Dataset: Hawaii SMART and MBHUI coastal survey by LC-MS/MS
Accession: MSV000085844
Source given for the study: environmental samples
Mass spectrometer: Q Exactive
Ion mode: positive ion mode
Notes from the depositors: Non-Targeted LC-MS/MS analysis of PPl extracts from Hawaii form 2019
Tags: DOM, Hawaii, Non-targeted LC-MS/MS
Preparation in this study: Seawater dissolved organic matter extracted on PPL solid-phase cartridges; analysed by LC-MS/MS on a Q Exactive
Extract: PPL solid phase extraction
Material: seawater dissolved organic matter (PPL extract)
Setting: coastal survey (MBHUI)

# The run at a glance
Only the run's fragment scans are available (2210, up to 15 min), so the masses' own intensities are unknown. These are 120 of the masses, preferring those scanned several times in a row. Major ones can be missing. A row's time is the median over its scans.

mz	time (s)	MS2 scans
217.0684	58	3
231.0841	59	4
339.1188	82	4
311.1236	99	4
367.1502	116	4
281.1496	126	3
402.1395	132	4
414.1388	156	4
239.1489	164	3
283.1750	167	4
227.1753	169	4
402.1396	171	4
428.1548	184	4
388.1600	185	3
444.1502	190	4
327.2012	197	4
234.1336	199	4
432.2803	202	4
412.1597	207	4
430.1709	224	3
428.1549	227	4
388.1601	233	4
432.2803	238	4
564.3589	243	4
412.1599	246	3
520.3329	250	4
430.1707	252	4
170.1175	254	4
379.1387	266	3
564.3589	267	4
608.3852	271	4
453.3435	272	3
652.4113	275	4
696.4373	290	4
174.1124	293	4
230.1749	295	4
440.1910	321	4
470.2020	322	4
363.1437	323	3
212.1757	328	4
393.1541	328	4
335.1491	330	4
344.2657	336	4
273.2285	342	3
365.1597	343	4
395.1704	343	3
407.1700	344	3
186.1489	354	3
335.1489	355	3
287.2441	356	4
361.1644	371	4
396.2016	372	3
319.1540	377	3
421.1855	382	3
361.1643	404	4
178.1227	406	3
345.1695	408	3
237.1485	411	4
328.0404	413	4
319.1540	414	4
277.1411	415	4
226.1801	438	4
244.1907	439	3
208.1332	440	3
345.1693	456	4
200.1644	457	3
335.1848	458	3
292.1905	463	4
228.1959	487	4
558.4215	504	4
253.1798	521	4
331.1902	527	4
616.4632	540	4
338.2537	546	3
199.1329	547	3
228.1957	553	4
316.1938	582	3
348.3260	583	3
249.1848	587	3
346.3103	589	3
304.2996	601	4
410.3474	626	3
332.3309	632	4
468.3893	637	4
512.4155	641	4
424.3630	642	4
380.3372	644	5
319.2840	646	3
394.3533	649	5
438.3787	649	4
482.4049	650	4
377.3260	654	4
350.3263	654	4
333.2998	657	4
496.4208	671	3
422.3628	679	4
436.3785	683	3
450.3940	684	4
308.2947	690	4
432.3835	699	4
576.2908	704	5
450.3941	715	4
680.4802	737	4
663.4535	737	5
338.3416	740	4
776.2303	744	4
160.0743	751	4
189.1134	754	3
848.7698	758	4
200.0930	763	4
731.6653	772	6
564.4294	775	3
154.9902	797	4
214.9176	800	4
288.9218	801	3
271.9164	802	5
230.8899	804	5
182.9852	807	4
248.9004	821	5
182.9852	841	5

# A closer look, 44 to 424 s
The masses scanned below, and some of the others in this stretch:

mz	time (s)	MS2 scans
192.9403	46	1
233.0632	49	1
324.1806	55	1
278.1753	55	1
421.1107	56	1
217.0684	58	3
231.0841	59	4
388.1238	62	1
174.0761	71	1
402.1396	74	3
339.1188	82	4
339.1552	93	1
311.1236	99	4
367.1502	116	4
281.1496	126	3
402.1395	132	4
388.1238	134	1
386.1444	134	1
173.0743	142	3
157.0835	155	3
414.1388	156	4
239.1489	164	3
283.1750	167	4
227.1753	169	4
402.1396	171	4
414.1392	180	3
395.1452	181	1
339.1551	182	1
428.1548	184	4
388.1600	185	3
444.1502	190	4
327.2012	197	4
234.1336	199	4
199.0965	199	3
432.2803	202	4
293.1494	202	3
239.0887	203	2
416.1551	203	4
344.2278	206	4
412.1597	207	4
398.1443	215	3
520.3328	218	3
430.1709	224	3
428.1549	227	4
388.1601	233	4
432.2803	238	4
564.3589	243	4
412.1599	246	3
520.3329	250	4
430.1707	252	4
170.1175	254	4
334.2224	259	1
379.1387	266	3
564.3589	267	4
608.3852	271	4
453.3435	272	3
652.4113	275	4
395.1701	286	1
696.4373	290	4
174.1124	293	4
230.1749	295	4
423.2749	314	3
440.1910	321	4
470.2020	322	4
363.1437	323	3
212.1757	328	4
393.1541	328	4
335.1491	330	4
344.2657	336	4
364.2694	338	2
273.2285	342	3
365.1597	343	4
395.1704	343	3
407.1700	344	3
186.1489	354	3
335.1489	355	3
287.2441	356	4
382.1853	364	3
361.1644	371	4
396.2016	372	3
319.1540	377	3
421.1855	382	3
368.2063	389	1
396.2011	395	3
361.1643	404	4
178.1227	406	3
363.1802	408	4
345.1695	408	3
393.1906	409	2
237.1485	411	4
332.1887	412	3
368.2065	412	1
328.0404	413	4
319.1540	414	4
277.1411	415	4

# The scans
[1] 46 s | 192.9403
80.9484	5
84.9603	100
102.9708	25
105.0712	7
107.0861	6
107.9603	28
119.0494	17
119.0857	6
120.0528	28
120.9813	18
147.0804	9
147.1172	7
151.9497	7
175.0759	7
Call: Likely calcium adduct ion: CaCHN2O7+. (p = 0.54)

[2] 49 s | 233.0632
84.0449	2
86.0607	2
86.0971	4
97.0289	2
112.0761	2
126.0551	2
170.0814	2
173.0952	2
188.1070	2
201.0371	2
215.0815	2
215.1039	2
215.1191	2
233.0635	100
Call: Precursor loses CH4O to 201.0371. Fragments with one fitting formula: 126.0551 C6H8NO2+, 112.0761 C6H10NO+, 97.0289 C5H5O2+, 86.0607 C4H8NO+, 84.0449 C4H6NO+. No confident formula. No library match.

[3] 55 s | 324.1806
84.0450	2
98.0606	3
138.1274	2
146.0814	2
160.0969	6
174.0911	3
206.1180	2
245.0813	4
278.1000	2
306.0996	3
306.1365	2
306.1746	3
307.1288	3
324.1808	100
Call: The ion is C17H26NO5+. (p = 0.92).
Fragment ions:
- 324.1808: C17H26NO5+ (precursor)
- 206.1180: C12H16NO2+
- 174.0911: C11H12NO+
- 160.0969: C7H14NO3+
- 146.0814: C6H12NO3+
- 138.1274: C9H16N+
- 98.0606: C5H8NO+
- 84.0450: C4H6NO+

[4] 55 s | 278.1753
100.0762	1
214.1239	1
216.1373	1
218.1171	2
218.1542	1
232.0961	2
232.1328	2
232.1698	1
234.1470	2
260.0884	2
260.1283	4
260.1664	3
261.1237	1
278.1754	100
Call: Tentative composition C16H24NO3+. (p = 0.85).
Fragment ions:
- 278.1754: C16H24NO3+ (precursor)
- 260.1664: C16H22NO2+ (H2O lost)
- 232.1698: C15H22NO+ (CH2O2 lost)
- 218.1542: C14H20NO+ (C2H4O2 lost)
- 214.1239: C14H16NO+
- 100.0762: C5H10NO+

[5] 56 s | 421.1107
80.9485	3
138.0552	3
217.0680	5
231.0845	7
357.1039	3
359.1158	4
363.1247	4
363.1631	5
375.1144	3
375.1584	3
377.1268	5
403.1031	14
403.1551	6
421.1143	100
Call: Fragments with one fitting formula: 138.0552 C7H8NO2+. No confident formula. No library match.

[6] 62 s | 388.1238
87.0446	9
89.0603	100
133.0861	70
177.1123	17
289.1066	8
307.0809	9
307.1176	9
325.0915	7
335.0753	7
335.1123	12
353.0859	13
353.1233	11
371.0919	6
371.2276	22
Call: Ion C16H22NO10+, likely [M+NH4]+ of C16H18O10; structure open. (p = 0.94).
Fragment ions:
- 177.1123: C8H17O4+
- 133.0861: C6H13O3+
- 89.0603: C4H9O2+
- 87.0446: C4H7O2+

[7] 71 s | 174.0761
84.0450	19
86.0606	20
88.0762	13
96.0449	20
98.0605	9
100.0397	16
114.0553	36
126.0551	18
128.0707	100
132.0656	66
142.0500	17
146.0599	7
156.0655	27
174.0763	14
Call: Ion C7H12NO4+, likely [M+H]+ of C7H11NO4; structure open. (p = 0.97).
Fragment ions:
- 174.0763: C7H12NO4+ (precursor)
- 156.0655: C7H10NO3+ (H2O lost)
- 142.0500: C6H8NO3+ (CH4O lost)
- 132.0656: C5H10NO3+ (C2H2O lost)
- 128.0707: C6H10NO2+ (CH2O2 lost)
- 126.0551: C6H8NO2+ (CH4O2 lost)
- 114.0553: C5H8NO2+ (C2H4O2 lost)
- 100.0397: C4H6NO2+ (C3H6O2 lost)
- 98.0605: C5H8NO+ (C2H4O3 lost)
- 96.0449: C5H6NO+ (C2H6O3 lost)
- 88.0762: C4H10NO+ (C3H2O3 lost)
- 86.0606: C4H8NO+ (C3H4O3 lost)
- 84.0450: C4H6NO+ (C3H6O3 lost)

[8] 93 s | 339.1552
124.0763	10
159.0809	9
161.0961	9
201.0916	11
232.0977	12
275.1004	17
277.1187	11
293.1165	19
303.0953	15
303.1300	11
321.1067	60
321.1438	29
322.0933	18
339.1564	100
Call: Fragments with one fitting formula: 124.0763 C7H10NO+. No confident formula. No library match.

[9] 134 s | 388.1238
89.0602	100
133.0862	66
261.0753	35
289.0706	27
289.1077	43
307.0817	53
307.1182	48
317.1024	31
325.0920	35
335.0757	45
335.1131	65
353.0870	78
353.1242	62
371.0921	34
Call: Ion C16H22NO10+, likely [M+NH4]+ of C16H18O10; structure open. (p = 0.96).
Fragment ions:
- 353.0870: C16H17O9+ (H2O + NH3 lost)
- 325.0920: C15H17O8+ (CH5NO2 lost)
- 307.0817: C15H15O7+
- 133.0862: C6H13O3+
- 89.0602: C4H9O2+

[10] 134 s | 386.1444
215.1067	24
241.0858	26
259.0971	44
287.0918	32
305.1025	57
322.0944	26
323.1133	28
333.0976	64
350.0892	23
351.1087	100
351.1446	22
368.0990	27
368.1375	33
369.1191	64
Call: Precursor loses NH3 to 369.1191, H2O + NH3 to 351.1087. Tentative formulas, best first: C17H24NO9+, score 0.93. If C17H24NO9+: fragment formulas: 369.1191 C17H21O9+, 351.1087 C17H19O8+, 333.0976 C17H17O7+, 323.1133 C16H19O7+, 305.1025 C16H17O6+, 287.0918 C16H15O5+, 259.0971 C15H15O4+, 215.1067 C14H15O2+. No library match.

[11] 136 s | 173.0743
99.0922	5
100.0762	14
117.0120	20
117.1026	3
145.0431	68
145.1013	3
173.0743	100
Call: Ion C7H13N2OS+, likely [M+H]+ of C7H12N2OS; structure open. (p = 0.72).
Fragment ions:
- 173.0743: C7H13N2OS+ (precursor)
- 145.0431: C5H9N2OS+ (C2H4 lost)
- 117.0120: C3H5N2OS+ (C4H8 lost)
- 100.0762: C5H10NO+ (C2H3NS lost)
- 99.0922: C5H11N2+ (C2H2OS lost)

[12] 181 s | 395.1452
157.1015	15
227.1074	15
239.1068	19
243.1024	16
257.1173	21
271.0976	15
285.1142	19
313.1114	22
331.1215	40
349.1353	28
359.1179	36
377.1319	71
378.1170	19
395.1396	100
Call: Fragments with one fitting formula: 157.1015 C12H13+. No confident formula. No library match.

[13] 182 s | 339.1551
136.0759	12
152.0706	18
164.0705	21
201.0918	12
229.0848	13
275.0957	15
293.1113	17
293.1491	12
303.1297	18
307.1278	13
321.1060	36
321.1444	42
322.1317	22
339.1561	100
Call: Tentative composition C16H23N2O6+. The call may need more than this one scan.

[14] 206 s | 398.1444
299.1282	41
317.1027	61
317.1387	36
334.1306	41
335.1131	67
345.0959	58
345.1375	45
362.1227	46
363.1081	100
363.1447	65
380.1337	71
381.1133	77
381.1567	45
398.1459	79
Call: The ion is C18H24NO9+. (p = 0.95).
Fragment ions:
- 398.1459: C18H24NO9+ (precursor)
- 363.1081: C18H19O8+ (H2O + NH3 lost)
- 335.1131: C17H19O7+ (CH5NO2 lost)
- 334.1306: C17H20NO6+ (CH2O2 + H2O lost)
- 317.1027: C17H17O6+

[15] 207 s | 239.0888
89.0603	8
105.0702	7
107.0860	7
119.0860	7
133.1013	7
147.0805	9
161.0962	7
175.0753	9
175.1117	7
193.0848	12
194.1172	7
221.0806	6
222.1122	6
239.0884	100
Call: Ion C10H16NaO5+, likely [M+Na]+ of C10H16O5; structure open. This ion alone may not settle the call. (p = 0.91).
Fragment ions:
- 239.0884: C10H16NaO5+ (precursor)
- 193.0848: C9H14NaO3+ (CH2O2 lost)
- 147.0805: C10H11O+
- 119.0860: C9H11+
- 107.0860: C8H11+
- 105.0702: C8H9+
- 89.0603: C4H9O2+

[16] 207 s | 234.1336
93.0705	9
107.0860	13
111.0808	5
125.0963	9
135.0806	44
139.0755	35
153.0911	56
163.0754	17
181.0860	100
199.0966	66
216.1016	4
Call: Appears at about the same time as scan 15, and the two masses fit one molecule, C10H16O5, as [M+Na]+ there and [M+NH4]+ here. So this ion is probably C10H20NO5+.
Fragment ions:
- 199.0966: C10H15O4+ (H2O + NH3 lost)
- 181.0860: C10H13O3+ (2 H2O + NH3 lost)
- 163.0754: C10H11O2+
- 153.0911: C9H13O2+
- 135.0806: C9H11O+
- 125.0963: C8H13O+
- 111.0808: C7H11O+
- 107.0860: C8H11+
- 93.0705: C7H9+

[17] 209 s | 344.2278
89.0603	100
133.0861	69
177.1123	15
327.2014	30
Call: heptaethylene glycol, OCCOCCOCCOCCOCCOCCOCCO; C14H30O8, [M+NH4]+. No standard was run. (p = 0.96). Class: Organooxygen compounds.
Fragment ions:
- 177.1123: C8H17O4+ from *CCOCCOCCOCCO
- 133.0861: C6H13O3+ from *CCOCCOCCO
- 89.0603: C4H9O2+ from *CCOCCO
Candidates for C14H30O8 [M+NH4]+, with the chance of each:
- heptaethylene glycol, OCCOCCOCCOCCOCCOCCOCCO: 0.96
- none of these: 0.04

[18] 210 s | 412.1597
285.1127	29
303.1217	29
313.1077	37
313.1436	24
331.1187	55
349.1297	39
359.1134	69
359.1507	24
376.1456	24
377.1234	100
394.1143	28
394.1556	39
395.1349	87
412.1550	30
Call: Ion C19H26NO9+, likely [M+NH4]+ of C19H22O9; structure open. (p = 0.95).
Fragment ions:
- 395.1349: C19H23O9+ (NH3 lost)
- 377.1234: C19H21O8+ (H2O + NH3 lost)
- 359.1134: C19H19O7+ (2 H2O + NH3 lost)
- 349.1297: C18H21O7+ (CH5NO2 lost)
- 331.1187: C18H19O6+
- 313.1077: C18H17O5+
- 285.1127: C17H17O4+

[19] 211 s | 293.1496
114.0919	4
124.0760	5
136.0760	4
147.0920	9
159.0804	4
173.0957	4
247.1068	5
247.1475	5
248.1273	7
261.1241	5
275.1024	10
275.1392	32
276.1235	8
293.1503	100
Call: The ion is C15H21N2O4+. (p = 0.99).
Fragment ions:
- 293.1503: C15H21N2O4+ (precursor)
- 276.1235: C15H18NO4+ (NH3 lost)
- 275.1392: C15H19N2O3+ (H2O lost)
- 261.1241: C14H17N2O3+ (CH4O lost)
- 173.0957: C12H13O+
- 159.0804: C11H11O+
- 147.0920: C9H11N2+
- 136.0760: C8H10NO+
- 124.0760: C7H10NO+
- 114.0919: C6H12NO+

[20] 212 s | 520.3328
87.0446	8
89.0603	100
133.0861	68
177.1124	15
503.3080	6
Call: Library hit: undecaethylene glycol; C22H46O12; [M+NH4]+; OCCOCCOCCOCCOCCOCCOCCOCCOCCOCCOCCO. Compound class: Organic oxygen compounds > Organooxygen compounds.
Fragment ions:
- 503.3080: C22H47O12+ (NH3 lost)
- 177.1124: C8H17O4+ from *CCOCCOCCOCCO
- 133.0861: C6H13O3+ from *CCOCCOCCO
- 89.0603: C4H9O2+ from *CCOCCO
- 87.0446: C4H7O2+

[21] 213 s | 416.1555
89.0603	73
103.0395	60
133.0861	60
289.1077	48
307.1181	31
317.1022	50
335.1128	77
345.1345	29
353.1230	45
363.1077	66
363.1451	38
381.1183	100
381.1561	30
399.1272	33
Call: Ion C18H26NO10+, likely [M+NH4]+ of C18H22O10; structure open. (p = 0.97).
Fragment ions:
- 381.1183: C18H21O9+ (H2O + NH3 lost)
- 363.1077: C18H19O8+ (2 H2O + NH3 lost)
- 335.1128: C17H19O7+
- 317.1022: C17H17O6+
- 307.1181: C16H19O6+
- 289.1077: C16H17O5+
- 133.0861: C6H13O3+
- 103.0395: C4H7O3+
- 89.0603: C4H9O2+

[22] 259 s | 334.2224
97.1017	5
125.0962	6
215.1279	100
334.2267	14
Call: Fragments with one fitting formula: 125.0962 C8H13O+, 97.1017 C7H13+. No confident formula. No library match.

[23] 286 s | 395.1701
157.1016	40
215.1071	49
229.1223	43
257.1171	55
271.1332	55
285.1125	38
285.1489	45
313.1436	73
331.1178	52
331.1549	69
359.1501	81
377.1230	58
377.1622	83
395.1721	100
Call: Ion C20H27O8+, likely [M+H]+ of C20H26O8; structure open. (p = 0.94). Class: Prenol lipids.
Fragment ions:
- 395.1721: C20H27O8+ (precursor)
- 359.1501: C20H23O6+ (2 H2O lost)
- 331.1549: C19H23O5+ (CH2O2 + H2O lost)
- 313.1436: C19H21O4+
- 285.1489: C18H21O3+
- 285.1125: C17H17O4+
- 271.1332: C17H19O3+
- 229.1223: C15H17O2+
- 215.1071: C14H15O2+
- 157.1016: C12H13+

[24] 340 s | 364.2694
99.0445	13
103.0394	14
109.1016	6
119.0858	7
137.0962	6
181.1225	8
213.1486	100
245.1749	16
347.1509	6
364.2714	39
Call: Fragments with one fitting formula: 137.0962 C9H13O+, 119.0858 C9H11+, 109.1016 C8H13+, 103.0394 C4H7O3+, 99.0445 C5H7O2+. No confident formula. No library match.

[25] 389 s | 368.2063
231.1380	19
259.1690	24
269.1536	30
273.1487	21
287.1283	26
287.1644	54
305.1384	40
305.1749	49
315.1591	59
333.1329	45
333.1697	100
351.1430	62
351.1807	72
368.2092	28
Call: Ion C19H30NO6+, likely [M+NH4]+ of C19H26O6; structure open. (p = 0.98).
Fragment ions:
- 368.2092: C19H30NO6+ (precursor)
- 351.1807: C19H27O6+ (NH3 lost)
- 305.1749: C18H25O4+ (CH5NO2 lost)
- 287.1644: C18H23O3+
- 287.1283: C17H19O4+
- 273.1487: C17H21O3+
- 269.1536: C18H21O2+
- 231.1380: C15H19O2+

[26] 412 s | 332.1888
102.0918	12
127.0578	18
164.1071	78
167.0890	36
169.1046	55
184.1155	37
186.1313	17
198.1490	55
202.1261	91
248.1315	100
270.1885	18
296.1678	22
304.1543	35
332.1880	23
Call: Tentative composition C16H30NO4S+. (p = 0.65).
Fragment ions:
- 332.1880: C16H30NO4S+ (precursor)
- 248.1315: C11H22NO3S+ (C5H8O lost)
- 202.1261: C10H20NOS+
- 198.1490: C11H20NO2+
- 186.1313: C10H20NS+
- 184.1155: C10H18NS+
- 169.1046: C10H17S+
- 167.0890: C10H15S+
- 164.1071: C10H14NO+
- 127.0578: C7H11S+
- 102.0918: C5H12NO+

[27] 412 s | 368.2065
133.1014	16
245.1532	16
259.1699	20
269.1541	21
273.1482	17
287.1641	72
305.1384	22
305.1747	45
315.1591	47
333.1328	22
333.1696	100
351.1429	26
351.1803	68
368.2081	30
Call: Ion C19H30NO6+, likely [M+NH4]+ of C19H26O6; structure open.

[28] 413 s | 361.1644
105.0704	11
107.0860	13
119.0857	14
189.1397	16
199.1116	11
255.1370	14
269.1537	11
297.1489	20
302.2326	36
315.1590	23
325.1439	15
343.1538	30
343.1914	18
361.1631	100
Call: Precursor loses 2 H2O to 325.1439, CH2O2 to 315.1590, CH2O2 + H2O to 297.1489, C6H10O5 to 199.1116. Fragments with one fitting formula: 119.0857 C9H11+, 107.0860 C8H11+, 105.0704 C8H9+. No confident formula. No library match.

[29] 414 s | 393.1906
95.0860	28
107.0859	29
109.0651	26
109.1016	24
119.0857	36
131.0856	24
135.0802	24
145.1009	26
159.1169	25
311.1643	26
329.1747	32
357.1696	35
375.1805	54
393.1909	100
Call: Ion C21H29O7+, likely [M+H]+ of C21H28O7; structure open. (p = 0.88).
Fragment ions:
- 393.1909: C21H29O7+ (precursor)
- 375.1805: C21H27O6+ (H2O lost)
- 159.1169: C12H15+
- 145.1009: C11H13+
- 135.0802: C9H11O+
- 131.0856: C10H11+
- 119.0857: C9H11+
- 109.1016: C8H13+
- 109.0651: C7H9O+
- 107.0859: C8H11+
- 95.0860: C7H11+

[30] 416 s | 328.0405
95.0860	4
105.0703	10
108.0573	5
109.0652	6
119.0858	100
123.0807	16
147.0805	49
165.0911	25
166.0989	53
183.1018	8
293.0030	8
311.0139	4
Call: Fragments with one fitting formula: 123.0807 C8H11O+, 119.0858 C9H11+, 109.0652 C7H9O+, 105.0703 C8H9+. No confident formula. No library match.

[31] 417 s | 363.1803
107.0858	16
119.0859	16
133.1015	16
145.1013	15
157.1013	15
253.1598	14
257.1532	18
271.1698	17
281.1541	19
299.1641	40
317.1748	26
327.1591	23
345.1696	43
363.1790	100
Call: Fragments with one fitting formula: 157.1013 C12H13+, 145.1013 C11H13+, 133.1015 C10H13+, 119.0859 C9H11+, 107.0858 C8H11+. No confident formula. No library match.

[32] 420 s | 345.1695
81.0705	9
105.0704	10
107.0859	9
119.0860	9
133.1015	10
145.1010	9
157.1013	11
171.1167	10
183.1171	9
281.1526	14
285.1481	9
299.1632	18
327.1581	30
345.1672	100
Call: Precursor loses C6H10O5 to 183.1171. Fragments with one fitting formula: 133.1015 C10H13+, 119.0860 C9H11+, 107.0859 C8H11+, 105.0704 C8H9+, 81.0705 C6H9+. No confident formula. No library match.

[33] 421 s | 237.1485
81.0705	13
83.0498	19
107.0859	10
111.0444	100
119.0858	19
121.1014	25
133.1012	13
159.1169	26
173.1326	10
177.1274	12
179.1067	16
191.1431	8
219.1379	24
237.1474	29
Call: Ion C14H21O3+, likely [M+H]+ of C14H20O3; structure open. (p = 0.89).
Fragment ions:
- 237.1474: C14H21O3+ (precursor)
- 219.1379: C14H19O2+ (H2O lost)
- 191.1431: C13H19O+ (CH2O2 lost)
- 179.1067: C11H15O2+ (C3H6O lost)
- 177.1274: C12H17O+ (C2H4O2 lost)
- 173.1326: C13H17+ (CH2O2 + H2O lost)
- 159.1169: C12H15+ (C2H6O3 lost)
- 133.1012: C10H13+
- 121.1014: C9H13+
- 119.0858: C9H11+
- 111.0444: C6H7O2+
- 107.0859: C8H11+
- 83.0498: C5H7O+
- 81.0705: C6H9+

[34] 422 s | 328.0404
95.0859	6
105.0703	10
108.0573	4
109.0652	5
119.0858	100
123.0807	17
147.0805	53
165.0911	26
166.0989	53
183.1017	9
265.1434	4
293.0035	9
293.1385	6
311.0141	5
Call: Fragments with one fitting formula: 123.0807 C8H11O+, 119.0858 C9H11+, 109.0652 C7H9O+, 105.0703 C8H9+, 95.0859 C7H11+. No confident formula. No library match.

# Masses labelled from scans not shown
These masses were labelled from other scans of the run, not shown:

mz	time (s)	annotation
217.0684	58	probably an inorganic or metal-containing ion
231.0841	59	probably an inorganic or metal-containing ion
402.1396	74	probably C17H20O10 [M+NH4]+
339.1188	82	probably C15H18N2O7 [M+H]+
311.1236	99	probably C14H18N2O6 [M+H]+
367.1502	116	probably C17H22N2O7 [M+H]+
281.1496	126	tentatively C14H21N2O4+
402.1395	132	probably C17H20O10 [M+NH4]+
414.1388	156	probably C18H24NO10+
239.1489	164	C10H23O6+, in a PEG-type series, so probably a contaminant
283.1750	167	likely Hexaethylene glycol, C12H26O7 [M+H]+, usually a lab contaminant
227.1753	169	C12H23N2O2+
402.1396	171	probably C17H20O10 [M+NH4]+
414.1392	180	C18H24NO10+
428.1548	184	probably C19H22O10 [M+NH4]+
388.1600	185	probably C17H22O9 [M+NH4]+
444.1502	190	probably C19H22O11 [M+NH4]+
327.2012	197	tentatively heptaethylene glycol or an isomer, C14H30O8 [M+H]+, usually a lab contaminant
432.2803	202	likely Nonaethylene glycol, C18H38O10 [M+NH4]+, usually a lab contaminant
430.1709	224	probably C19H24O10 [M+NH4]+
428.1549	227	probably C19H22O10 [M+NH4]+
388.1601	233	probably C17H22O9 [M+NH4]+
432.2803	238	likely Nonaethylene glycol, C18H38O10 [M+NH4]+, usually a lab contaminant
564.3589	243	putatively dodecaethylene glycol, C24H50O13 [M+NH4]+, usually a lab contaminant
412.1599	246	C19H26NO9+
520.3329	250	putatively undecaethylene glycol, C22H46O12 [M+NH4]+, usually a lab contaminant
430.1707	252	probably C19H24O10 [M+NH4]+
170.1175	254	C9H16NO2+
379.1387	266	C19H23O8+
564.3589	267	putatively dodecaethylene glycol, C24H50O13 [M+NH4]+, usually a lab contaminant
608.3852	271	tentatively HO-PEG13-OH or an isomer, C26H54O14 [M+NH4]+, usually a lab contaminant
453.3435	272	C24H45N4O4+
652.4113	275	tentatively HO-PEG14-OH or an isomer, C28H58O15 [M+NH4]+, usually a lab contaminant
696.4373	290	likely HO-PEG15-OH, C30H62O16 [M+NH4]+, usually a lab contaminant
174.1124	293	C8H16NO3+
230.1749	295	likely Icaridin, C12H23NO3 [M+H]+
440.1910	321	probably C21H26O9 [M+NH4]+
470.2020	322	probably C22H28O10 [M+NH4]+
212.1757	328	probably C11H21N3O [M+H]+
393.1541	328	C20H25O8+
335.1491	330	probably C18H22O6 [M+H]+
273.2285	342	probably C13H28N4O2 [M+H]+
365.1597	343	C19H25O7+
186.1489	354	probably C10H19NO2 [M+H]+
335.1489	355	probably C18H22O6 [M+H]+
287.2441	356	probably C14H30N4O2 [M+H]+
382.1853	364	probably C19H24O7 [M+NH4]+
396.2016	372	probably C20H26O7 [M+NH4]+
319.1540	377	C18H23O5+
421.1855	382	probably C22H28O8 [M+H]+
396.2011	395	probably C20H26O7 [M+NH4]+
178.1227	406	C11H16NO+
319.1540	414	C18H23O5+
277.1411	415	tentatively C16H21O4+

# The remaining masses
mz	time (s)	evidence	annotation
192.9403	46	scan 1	probably a calcium adduct ion
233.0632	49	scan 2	unassigned
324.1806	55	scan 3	C17H26NO5+
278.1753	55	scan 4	tentatively C16H24NO3+
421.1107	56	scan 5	unassigned
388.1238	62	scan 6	probably C16H18O10 [M+NH4]+
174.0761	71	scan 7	probably C7H11NO4 [M+H]+
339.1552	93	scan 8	unassigned
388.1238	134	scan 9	probably C16H18O10 [M+NH4]+
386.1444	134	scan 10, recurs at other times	unassigned (perhaps background, or a peak's tail)
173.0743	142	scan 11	probably C7H12N2OS [M+H]+
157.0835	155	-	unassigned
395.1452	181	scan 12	unassigned
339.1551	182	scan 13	tentatively C16H23N2O6+
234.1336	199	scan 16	probably C10H16O5 [M+NH4]+
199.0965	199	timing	probably [M+H-H2O]+ of the molecule that gives 234.1336 (C10H16O5)
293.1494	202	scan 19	C15H21N2O4+
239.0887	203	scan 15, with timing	probably [M+Na]+ of the molecule that gives 234.1336 (C10H16O5)
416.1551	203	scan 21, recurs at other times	probably C18H22O10 [M+NH4]+ (perhaps background, or a peak's tail)
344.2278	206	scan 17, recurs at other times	heptaethylene glycol, C14H30O8 [M+NH4]+, usually a lab contaminant (perhaps background, or a peak's tail)
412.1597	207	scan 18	probably C19H22O9 [M+NH4]+
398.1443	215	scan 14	C18H24NO9+
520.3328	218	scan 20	putatively undecaethylene glycol, C22H46O12 [M+NH4]+, usually a lab contaminant
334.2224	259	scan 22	unassigned
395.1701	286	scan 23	probably C20H26O8 [M+H]+
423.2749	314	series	likely a PEG-type polymer or detergent, one of a series with steps of C2H4O
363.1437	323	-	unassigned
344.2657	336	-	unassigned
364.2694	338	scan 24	unassigned
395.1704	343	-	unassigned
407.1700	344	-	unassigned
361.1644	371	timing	probably [M+H-H2O]+ of the molecule that gives 396.2016 (C20H26O7)
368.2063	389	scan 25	probably C19H26O6 [M+NH4]+
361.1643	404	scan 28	unassigned
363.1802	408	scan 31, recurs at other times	unassigned (perhaps background, or a peak's tail)
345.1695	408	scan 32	unassigned
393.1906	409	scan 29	probably C21H28O7 [M+H]+
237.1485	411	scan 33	probably C14H20O3 [M+H]+
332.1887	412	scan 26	tentatively C16H30NO4S+
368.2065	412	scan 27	probably C19H26O6 [M+NH4]+
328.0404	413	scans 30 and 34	unassigned

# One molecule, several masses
- At 199 s, 3 masses probably come from one molecule, C10H16O5: 234.1336 [M+NH4]+, 239.0887 [M+Na]+ and 199.0965 [M+H-H2O]+.
- At 372 s, 2 masses probably come from one molecule, C20H26O7: 396.2016 [M+NH4]+ and 361.1644 [M+H-H2O]+.